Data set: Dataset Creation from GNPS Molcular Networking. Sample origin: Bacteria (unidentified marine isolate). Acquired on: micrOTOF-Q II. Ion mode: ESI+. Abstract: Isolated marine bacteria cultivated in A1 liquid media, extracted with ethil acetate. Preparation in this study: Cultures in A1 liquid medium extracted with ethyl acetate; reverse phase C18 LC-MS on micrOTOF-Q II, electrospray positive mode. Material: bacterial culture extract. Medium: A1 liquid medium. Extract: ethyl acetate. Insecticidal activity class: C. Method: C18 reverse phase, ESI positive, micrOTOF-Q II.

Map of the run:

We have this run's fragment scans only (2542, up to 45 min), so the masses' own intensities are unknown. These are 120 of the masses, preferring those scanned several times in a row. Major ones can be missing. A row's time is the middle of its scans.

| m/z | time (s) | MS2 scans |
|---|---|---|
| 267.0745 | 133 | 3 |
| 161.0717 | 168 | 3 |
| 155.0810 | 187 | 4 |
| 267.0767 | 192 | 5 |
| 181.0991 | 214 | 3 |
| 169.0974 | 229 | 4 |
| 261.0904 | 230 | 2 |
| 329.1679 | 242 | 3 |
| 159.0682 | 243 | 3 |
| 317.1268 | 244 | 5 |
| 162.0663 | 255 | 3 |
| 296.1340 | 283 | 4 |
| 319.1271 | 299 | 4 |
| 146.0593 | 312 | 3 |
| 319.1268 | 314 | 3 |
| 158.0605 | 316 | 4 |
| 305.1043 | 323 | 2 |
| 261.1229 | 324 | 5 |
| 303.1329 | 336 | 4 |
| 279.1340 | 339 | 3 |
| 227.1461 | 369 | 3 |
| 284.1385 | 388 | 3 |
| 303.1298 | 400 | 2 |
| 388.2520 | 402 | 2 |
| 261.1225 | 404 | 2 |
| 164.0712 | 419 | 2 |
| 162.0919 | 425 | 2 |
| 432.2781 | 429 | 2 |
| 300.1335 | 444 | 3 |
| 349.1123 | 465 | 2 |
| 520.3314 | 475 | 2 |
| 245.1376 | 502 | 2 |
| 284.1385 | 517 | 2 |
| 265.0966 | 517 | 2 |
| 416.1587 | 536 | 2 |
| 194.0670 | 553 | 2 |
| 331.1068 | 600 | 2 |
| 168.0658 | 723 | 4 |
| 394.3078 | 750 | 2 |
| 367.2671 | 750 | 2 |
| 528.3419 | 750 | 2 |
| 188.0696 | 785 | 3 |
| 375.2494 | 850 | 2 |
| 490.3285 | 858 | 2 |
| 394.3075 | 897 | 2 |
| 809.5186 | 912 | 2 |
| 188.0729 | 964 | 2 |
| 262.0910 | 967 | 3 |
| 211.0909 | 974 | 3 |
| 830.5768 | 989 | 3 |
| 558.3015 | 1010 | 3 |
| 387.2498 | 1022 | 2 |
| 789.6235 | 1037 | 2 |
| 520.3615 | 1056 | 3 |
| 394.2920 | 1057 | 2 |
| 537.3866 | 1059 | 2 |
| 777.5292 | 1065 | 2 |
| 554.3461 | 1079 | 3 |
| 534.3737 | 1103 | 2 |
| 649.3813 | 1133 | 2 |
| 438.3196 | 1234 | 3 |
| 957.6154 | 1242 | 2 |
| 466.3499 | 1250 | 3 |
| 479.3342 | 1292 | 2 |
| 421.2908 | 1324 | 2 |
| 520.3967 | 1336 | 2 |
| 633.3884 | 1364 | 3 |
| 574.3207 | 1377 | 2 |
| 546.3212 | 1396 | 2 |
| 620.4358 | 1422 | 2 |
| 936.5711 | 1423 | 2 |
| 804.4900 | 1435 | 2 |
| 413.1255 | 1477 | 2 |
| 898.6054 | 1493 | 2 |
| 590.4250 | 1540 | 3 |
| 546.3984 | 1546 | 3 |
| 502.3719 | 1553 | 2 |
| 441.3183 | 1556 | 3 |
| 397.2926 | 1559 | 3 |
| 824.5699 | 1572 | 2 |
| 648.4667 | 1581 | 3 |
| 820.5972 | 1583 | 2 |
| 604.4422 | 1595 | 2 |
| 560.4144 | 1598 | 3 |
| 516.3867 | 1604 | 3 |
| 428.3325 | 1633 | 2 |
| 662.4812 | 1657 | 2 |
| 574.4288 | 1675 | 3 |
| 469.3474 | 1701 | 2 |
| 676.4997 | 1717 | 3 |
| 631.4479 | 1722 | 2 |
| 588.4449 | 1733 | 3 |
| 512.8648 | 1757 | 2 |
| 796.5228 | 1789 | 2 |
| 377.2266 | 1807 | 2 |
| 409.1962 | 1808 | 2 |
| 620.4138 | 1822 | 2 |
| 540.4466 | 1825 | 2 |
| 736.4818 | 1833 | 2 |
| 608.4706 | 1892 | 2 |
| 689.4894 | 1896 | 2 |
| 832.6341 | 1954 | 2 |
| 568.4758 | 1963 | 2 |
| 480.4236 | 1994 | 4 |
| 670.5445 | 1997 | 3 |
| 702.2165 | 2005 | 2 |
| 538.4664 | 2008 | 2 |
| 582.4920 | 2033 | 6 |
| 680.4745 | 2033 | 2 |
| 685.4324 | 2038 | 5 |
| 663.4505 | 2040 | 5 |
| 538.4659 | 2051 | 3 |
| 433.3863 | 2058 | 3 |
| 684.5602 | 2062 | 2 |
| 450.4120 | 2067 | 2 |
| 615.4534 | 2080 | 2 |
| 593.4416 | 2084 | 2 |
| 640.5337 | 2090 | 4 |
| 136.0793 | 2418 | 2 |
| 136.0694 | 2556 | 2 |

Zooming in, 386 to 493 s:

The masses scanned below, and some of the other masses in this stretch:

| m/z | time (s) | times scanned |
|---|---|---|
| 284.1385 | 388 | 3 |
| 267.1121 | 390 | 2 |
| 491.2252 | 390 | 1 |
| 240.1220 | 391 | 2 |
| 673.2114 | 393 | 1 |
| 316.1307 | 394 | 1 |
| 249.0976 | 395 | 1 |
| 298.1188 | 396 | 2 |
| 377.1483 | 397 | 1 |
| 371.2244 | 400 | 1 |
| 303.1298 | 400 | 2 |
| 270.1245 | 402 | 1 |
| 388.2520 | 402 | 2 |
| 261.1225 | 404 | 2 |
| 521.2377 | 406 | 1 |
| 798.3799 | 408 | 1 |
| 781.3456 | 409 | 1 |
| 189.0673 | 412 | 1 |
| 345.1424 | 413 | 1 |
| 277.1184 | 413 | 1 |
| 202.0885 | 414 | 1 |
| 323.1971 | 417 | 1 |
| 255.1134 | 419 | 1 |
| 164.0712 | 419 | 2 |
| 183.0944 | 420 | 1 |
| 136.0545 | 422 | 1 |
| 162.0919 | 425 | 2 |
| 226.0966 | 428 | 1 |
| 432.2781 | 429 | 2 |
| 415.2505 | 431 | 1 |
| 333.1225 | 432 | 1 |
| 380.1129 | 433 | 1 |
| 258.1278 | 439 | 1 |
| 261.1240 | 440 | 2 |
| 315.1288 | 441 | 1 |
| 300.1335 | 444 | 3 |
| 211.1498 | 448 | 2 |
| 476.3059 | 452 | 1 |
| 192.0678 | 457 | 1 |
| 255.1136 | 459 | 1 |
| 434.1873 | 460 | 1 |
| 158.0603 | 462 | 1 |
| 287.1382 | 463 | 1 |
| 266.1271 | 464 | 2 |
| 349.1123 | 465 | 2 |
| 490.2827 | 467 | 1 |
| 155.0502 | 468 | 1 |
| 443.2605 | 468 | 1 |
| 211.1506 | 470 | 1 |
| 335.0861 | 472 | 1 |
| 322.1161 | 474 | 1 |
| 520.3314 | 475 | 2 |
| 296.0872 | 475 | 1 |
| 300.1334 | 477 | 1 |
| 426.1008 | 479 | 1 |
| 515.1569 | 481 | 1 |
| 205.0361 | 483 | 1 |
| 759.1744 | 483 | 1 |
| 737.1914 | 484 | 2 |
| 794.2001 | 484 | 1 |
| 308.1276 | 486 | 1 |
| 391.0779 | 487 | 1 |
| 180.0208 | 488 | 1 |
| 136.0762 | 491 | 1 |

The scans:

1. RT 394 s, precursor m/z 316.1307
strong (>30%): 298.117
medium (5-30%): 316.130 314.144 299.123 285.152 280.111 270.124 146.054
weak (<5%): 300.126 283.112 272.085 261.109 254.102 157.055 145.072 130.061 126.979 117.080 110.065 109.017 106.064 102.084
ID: Best ion formula, uncertain: C16H18N3O4+.
Annotated peaks:
  316.130 C16H18N3O4+ (precursor)
  298.117 C16H16N3O3+ (H2O lost)
  270.124 C15H16N3O2+ (CH2O2 lost)
  146.054 C4H8N3O3+
  106.064 C7H8N+

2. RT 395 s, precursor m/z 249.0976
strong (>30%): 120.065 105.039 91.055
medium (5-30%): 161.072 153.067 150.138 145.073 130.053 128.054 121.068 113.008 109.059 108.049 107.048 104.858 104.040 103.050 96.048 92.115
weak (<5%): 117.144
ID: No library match. Candidate ion formulas, none certain: C11H13N4O3+ 0.63. The first would be C11H12N4O3 as [M+H]+. Under C11H13N4O3+: fragments: 153.067 C7H9N2O2+, 107.048 C7H7O+, 103.050 C3H7N2O2+, 91.055 C7H7+.

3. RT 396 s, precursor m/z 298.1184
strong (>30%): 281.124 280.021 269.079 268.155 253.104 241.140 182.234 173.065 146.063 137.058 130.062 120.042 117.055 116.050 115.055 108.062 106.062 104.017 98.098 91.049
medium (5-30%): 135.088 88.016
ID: Best ion formula, uncertain: C16H16N3O3+. This ion alone may not settle the call. Some main peaks are unassigned, so the spectrum may be mixed.

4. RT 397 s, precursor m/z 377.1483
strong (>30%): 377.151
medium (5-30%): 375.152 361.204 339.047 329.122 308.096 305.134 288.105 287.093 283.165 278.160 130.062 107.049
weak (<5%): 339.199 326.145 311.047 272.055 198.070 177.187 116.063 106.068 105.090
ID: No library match. No formula scored well. Low-mass fragments fit 105.090 C5H13O2+.

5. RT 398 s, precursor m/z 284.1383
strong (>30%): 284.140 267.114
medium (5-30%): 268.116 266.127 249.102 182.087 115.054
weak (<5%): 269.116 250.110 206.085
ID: Reads as metal adduct ion.

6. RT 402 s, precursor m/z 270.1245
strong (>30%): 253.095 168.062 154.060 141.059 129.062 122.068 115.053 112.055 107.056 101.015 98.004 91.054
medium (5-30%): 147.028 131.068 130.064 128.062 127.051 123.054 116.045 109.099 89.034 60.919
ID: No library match. Candidate ion formulas, none certain: C12H20N3O2S+ 0.14. Losses from the precursor: NH3 to 253.095.

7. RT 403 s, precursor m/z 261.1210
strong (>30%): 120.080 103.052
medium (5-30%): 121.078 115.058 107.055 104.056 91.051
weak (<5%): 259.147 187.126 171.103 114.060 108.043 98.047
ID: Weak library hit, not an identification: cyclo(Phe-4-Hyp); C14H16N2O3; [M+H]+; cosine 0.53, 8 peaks. No formula scored well.

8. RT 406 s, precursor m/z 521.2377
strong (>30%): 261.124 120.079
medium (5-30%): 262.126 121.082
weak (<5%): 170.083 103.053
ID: Ion formula C28H33N4O6+; adduct and structure open. Class: Carboxylic acids and derivatives.
Annotated peaks:
  120.079 C8H10N+
  103.053 C8H7+

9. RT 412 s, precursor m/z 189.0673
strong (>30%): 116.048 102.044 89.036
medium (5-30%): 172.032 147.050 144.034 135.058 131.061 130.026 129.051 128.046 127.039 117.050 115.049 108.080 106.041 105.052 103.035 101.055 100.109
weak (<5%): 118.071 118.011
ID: Best ion formula, uncertain: C10H9N2O2+.
Annotated peaks:
  131.061 C8H7N2+ (C2H2O2 lost)
  116.048 C8H6N+ (C2H3NO2 lost)
  89.036 C7H5+
Candidates for C10H8N2O2 [M+H]+, with the chance of each:
  0.21 2-Phenyl-1H-imidazole-4-carboxylic acid, O=C(O)c1c[nH]c(-c2ccccc2)n1
  0.79 none of these

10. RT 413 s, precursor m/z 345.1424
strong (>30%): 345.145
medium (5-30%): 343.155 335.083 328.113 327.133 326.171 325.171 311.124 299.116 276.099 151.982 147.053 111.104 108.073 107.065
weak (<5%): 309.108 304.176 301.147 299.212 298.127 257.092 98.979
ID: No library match. No formula scored well. Losses from the precursor: NH3 to 328.113.

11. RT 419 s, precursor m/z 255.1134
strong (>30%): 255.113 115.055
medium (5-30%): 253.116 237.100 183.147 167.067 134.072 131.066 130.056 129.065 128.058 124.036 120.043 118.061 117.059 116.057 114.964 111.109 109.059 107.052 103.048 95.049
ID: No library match. No formula scored well. Losses from the precursor: H2O to 237.100. Low-mass fragments fit 103.048 C3H7N2O2+.

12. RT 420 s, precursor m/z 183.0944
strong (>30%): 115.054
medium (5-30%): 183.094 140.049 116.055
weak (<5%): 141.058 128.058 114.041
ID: [M+H]+ of C12H10N2, probably Harman, Cc1nccc2c1[nH]c1ccccc12. Class: Harmala alkaloids.
Annotated peaks:
  140.049 C10H6N+ (C2H5N lost)
  115.054 C9H7+ (C3H4N2 lost)
Candidates for C12H10N2 [M+H]+, with the chance of each:
  0.80 Harman, Cc1nccc2c1[nH]c1ccccc12
  0.20 none of these

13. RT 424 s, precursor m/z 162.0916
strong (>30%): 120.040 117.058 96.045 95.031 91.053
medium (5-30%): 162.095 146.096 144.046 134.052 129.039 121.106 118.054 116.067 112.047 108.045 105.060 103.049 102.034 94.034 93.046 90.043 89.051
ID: Best ion formula, uncertain: C10H12NO+. Some main peaks are unassigned, so the spectrum may be mixed.

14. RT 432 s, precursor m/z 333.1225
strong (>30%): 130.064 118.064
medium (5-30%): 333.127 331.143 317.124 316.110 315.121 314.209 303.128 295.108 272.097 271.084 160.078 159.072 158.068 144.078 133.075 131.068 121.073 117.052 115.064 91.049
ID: Ion C20H17N2O3+, likely [M+H]+ of C20H16N2O3; structure open.
Annotated peaks:
  295.108 C17H15N2O3+ (C3H2 lost)
  271.084 C18H11N2O+ (C2H6O2 lost)
  144.078 C10H10N+
  133.075 C8H9N2+
  130.064 C9H8N+
  118.064 C8H8N+
  91.049 C2H7N2O2+

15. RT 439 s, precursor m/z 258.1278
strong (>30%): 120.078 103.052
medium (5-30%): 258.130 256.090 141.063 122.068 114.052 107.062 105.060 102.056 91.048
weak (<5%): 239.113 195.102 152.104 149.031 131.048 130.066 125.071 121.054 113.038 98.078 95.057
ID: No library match. Candidate ion formulas, none certain: C11H20N3O2S+ 0.12. Low-mass fragments fit 102.056 C4H8NO2+.

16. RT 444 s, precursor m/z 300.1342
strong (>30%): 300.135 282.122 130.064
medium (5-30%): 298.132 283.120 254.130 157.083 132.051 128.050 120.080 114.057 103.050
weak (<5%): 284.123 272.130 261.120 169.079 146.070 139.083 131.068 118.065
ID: Ion C16H18N3O3+, likely [M+H]+ of C16H17N3O3; structure open.
Annotated peaks:
  282.122 C16H16N3O2+ (H2O lost)
  254.130 C15H16N3O+ (CH2O2 lost)
  130.064 C9H8N+
  128.050 C9H6N+
  120.080 C8H10N+
  118.065 C8H8N+
  103.050 C3H7N2O2+
Candidates for C16H17N3O3 [M+H]+, with the chance of each:
  0.22 O=C1C2CC3(O)c4ccccc4NC3N2C(=O)C2CCCN12
  0.06 O=C1NC(CC23OC2Nc2ccccc23)C(=O)N2CCCC12 (in silico)
  0.04 CC12CCC(=O)N1C(Cc1c[nH]c3ccccc13)C(=O)N2O
  0.68 none of these

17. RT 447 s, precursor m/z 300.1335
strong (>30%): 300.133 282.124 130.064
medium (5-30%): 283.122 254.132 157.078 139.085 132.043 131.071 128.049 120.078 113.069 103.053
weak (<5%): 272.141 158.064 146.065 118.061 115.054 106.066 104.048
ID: Ion formula C16H18N3O3+; adduct and structure open.
Annotated peaks:
  300.133 C16H18N3O3+ (precursor)
  282.124 C16H16N3O2+ (H2O lost)
  139.085 C7H11N2O+
  132.043 C8H6NO+
  131.071 C6H11O3+
  130.064 C9H8N+
  128.049 C9H6N+
  113.069 C5H9N2O+
  106.066 C7H8N+
  104.048 C7H6N+
  103.053 C8H7+

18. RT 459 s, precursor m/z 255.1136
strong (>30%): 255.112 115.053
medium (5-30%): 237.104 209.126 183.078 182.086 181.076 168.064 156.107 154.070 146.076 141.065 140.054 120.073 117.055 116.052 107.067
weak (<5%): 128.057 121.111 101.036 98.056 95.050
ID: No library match. Candidate ion formulas, none certain: C12H19N2O2S+ 0.10.

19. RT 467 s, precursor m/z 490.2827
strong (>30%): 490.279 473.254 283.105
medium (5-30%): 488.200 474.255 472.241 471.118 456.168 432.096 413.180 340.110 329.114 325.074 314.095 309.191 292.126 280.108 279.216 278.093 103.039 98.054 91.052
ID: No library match. No formula scored well. Losses from the precursor: NH3 to 473.254.

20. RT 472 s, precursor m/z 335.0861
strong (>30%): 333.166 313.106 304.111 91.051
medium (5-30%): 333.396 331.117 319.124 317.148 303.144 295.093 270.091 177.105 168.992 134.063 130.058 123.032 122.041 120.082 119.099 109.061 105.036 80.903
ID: Ion C19H15N2O2S+, likely [M+H]+ of C19H14N2O2S; structure open.

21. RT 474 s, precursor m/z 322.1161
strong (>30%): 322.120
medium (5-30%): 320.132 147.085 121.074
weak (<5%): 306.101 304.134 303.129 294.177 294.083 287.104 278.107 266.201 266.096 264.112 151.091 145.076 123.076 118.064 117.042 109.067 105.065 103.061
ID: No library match. No formula scored well. Losses from the precursor: C2H4 to 294.083.

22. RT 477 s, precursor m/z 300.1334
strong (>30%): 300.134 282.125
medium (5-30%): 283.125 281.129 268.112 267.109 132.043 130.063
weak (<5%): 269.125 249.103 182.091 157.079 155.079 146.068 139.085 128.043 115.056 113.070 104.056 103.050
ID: Ion C16H18N3O3+, likely [M+H]+ of C16H17N3O3; structure open.
Annotated peaks:
  300.134 C16H18N3O3+ (precursor)
  282.125 C16H16N3O2+ (H2O lost)
  182.091 C8H12N3O2+
  155.079 C7H11N2O2+
  132.043 C8H6NO+
  130.063 C9H8N+
  113.070 C5H9N2O+
Candidates for C16H17N3O3 [M+H]+, with the chance of each:
  0.22 O=C1C2CC3(O)c4ccccc4NC3N2C(=O)C2CCCN12
  0.06 O=C1NC(CC23OC2Nc2ccccc23)C(=O)N2CCCC12 (in silico)
  0.04 CC12CCC(=O)N1C(Cc1c[nH]c3ccccc13)C(=O)N2O
  0.68 none of these

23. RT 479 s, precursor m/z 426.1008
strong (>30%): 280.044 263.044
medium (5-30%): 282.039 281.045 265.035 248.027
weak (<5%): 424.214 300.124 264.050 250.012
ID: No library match. Candidate ion formulas, none certain: C14H24N3O8S2+ 0.19. Losses from the precursor: C6H10O4 to 280.044.

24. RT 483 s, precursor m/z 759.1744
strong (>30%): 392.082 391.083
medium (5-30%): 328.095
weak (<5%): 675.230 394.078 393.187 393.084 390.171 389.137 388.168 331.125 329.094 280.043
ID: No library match. Candidate ion formulas, none certain: C35H35O19+ 0.46.

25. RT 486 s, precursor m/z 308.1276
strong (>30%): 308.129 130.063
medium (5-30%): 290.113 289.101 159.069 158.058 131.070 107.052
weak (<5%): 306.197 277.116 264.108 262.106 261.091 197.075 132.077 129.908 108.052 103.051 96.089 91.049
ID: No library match. Candidate ion formulas, none certain: C11H22N3O5S+ 0.34. Losses from the precursor: H2O to 290.113.

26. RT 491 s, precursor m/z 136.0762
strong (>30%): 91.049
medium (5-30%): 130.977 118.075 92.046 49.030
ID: Best ion formula, uncertain: C8H10NO+. Some main peaks are unassigned, so the spectrum may be mixed.

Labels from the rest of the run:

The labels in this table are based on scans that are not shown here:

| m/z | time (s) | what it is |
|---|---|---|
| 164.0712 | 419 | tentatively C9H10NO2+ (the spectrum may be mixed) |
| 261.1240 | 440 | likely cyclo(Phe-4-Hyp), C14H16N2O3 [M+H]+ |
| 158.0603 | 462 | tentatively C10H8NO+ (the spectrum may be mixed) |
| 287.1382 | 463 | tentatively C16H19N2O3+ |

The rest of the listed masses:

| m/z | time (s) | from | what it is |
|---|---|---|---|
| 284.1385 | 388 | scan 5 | probably a metal adduct ion |
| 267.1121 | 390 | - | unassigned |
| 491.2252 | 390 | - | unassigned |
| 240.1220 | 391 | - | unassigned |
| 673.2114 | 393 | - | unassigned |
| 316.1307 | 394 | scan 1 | tentatively C16H18N3O4+ |
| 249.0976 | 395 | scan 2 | unassigned |
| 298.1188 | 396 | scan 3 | tentatively C16H16N3O3+ (the spectrum may be mixed) |
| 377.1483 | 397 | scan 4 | unassigned |
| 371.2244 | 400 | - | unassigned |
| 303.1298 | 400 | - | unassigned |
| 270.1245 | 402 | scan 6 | unassigned |
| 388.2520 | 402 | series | probably a PEG-type polymer or detergent, in a series 44.026 Da apart in neutral mass |
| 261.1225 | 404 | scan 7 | unassigned |
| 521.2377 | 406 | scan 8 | C28H33N4O6+ |
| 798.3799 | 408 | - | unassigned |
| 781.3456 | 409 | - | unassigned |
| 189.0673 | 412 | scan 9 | tentatively C10H9N2O2+ |
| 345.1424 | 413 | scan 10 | unassigned |
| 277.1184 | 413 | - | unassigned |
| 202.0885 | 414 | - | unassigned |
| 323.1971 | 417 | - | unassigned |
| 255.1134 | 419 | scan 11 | unassigned |
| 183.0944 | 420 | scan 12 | likely Harman, C12H10N2 [M+H]+ |
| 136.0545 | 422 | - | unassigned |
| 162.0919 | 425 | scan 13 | tentatively C10H12NO+ (the spectrum may be mixed) |
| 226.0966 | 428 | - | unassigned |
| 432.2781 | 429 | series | probably a PEG-type polymer or detergent, in a series 44.026 Da apart in neutral mass |
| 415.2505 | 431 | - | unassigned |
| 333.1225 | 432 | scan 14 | probably C20H16N2O3 [M+H]+ |
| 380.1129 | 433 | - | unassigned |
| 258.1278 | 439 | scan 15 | unassigned |
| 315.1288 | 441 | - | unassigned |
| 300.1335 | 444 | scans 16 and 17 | probably C16H17N3O3 [M+H]+ |
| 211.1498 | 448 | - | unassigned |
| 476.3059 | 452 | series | probably a PEG-type polymer or detergent, in a series 44.026 Da apart in neutral mass |
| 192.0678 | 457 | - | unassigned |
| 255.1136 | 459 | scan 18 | unassigned |
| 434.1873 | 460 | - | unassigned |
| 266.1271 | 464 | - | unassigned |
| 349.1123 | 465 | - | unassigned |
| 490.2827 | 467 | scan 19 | unassigned |
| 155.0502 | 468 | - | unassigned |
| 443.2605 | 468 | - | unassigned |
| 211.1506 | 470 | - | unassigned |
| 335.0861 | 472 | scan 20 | probably C19H14N2O2S [M+H]+ |
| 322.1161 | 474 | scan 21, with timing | probably [M+Na]+ of the molecule that gives 300.1334 (C16H17N3O3) |
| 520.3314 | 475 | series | probably a PEG-type polymer or detergent, in a series 44.026 Da apart in neutral mass |
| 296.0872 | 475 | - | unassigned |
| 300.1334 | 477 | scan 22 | probably C16H17N3O3 [M+H]+ |
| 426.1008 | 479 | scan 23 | unassigned |
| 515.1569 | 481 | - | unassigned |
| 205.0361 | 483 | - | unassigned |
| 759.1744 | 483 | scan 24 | unassigned |
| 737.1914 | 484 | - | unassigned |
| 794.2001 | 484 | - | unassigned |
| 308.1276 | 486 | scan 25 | unassigned |
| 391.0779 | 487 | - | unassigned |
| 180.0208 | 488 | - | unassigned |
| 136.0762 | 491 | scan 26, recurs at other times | tentatively C8H10NO+ (the spectrum may be mixed) (perhaps background, or a peak's tail) |

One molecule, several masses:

- At 477 s, 2 masses probably come from one molecule, C16H17N3O3: 300.1334 [M+H]+ and 322.1161 [M+Na]+.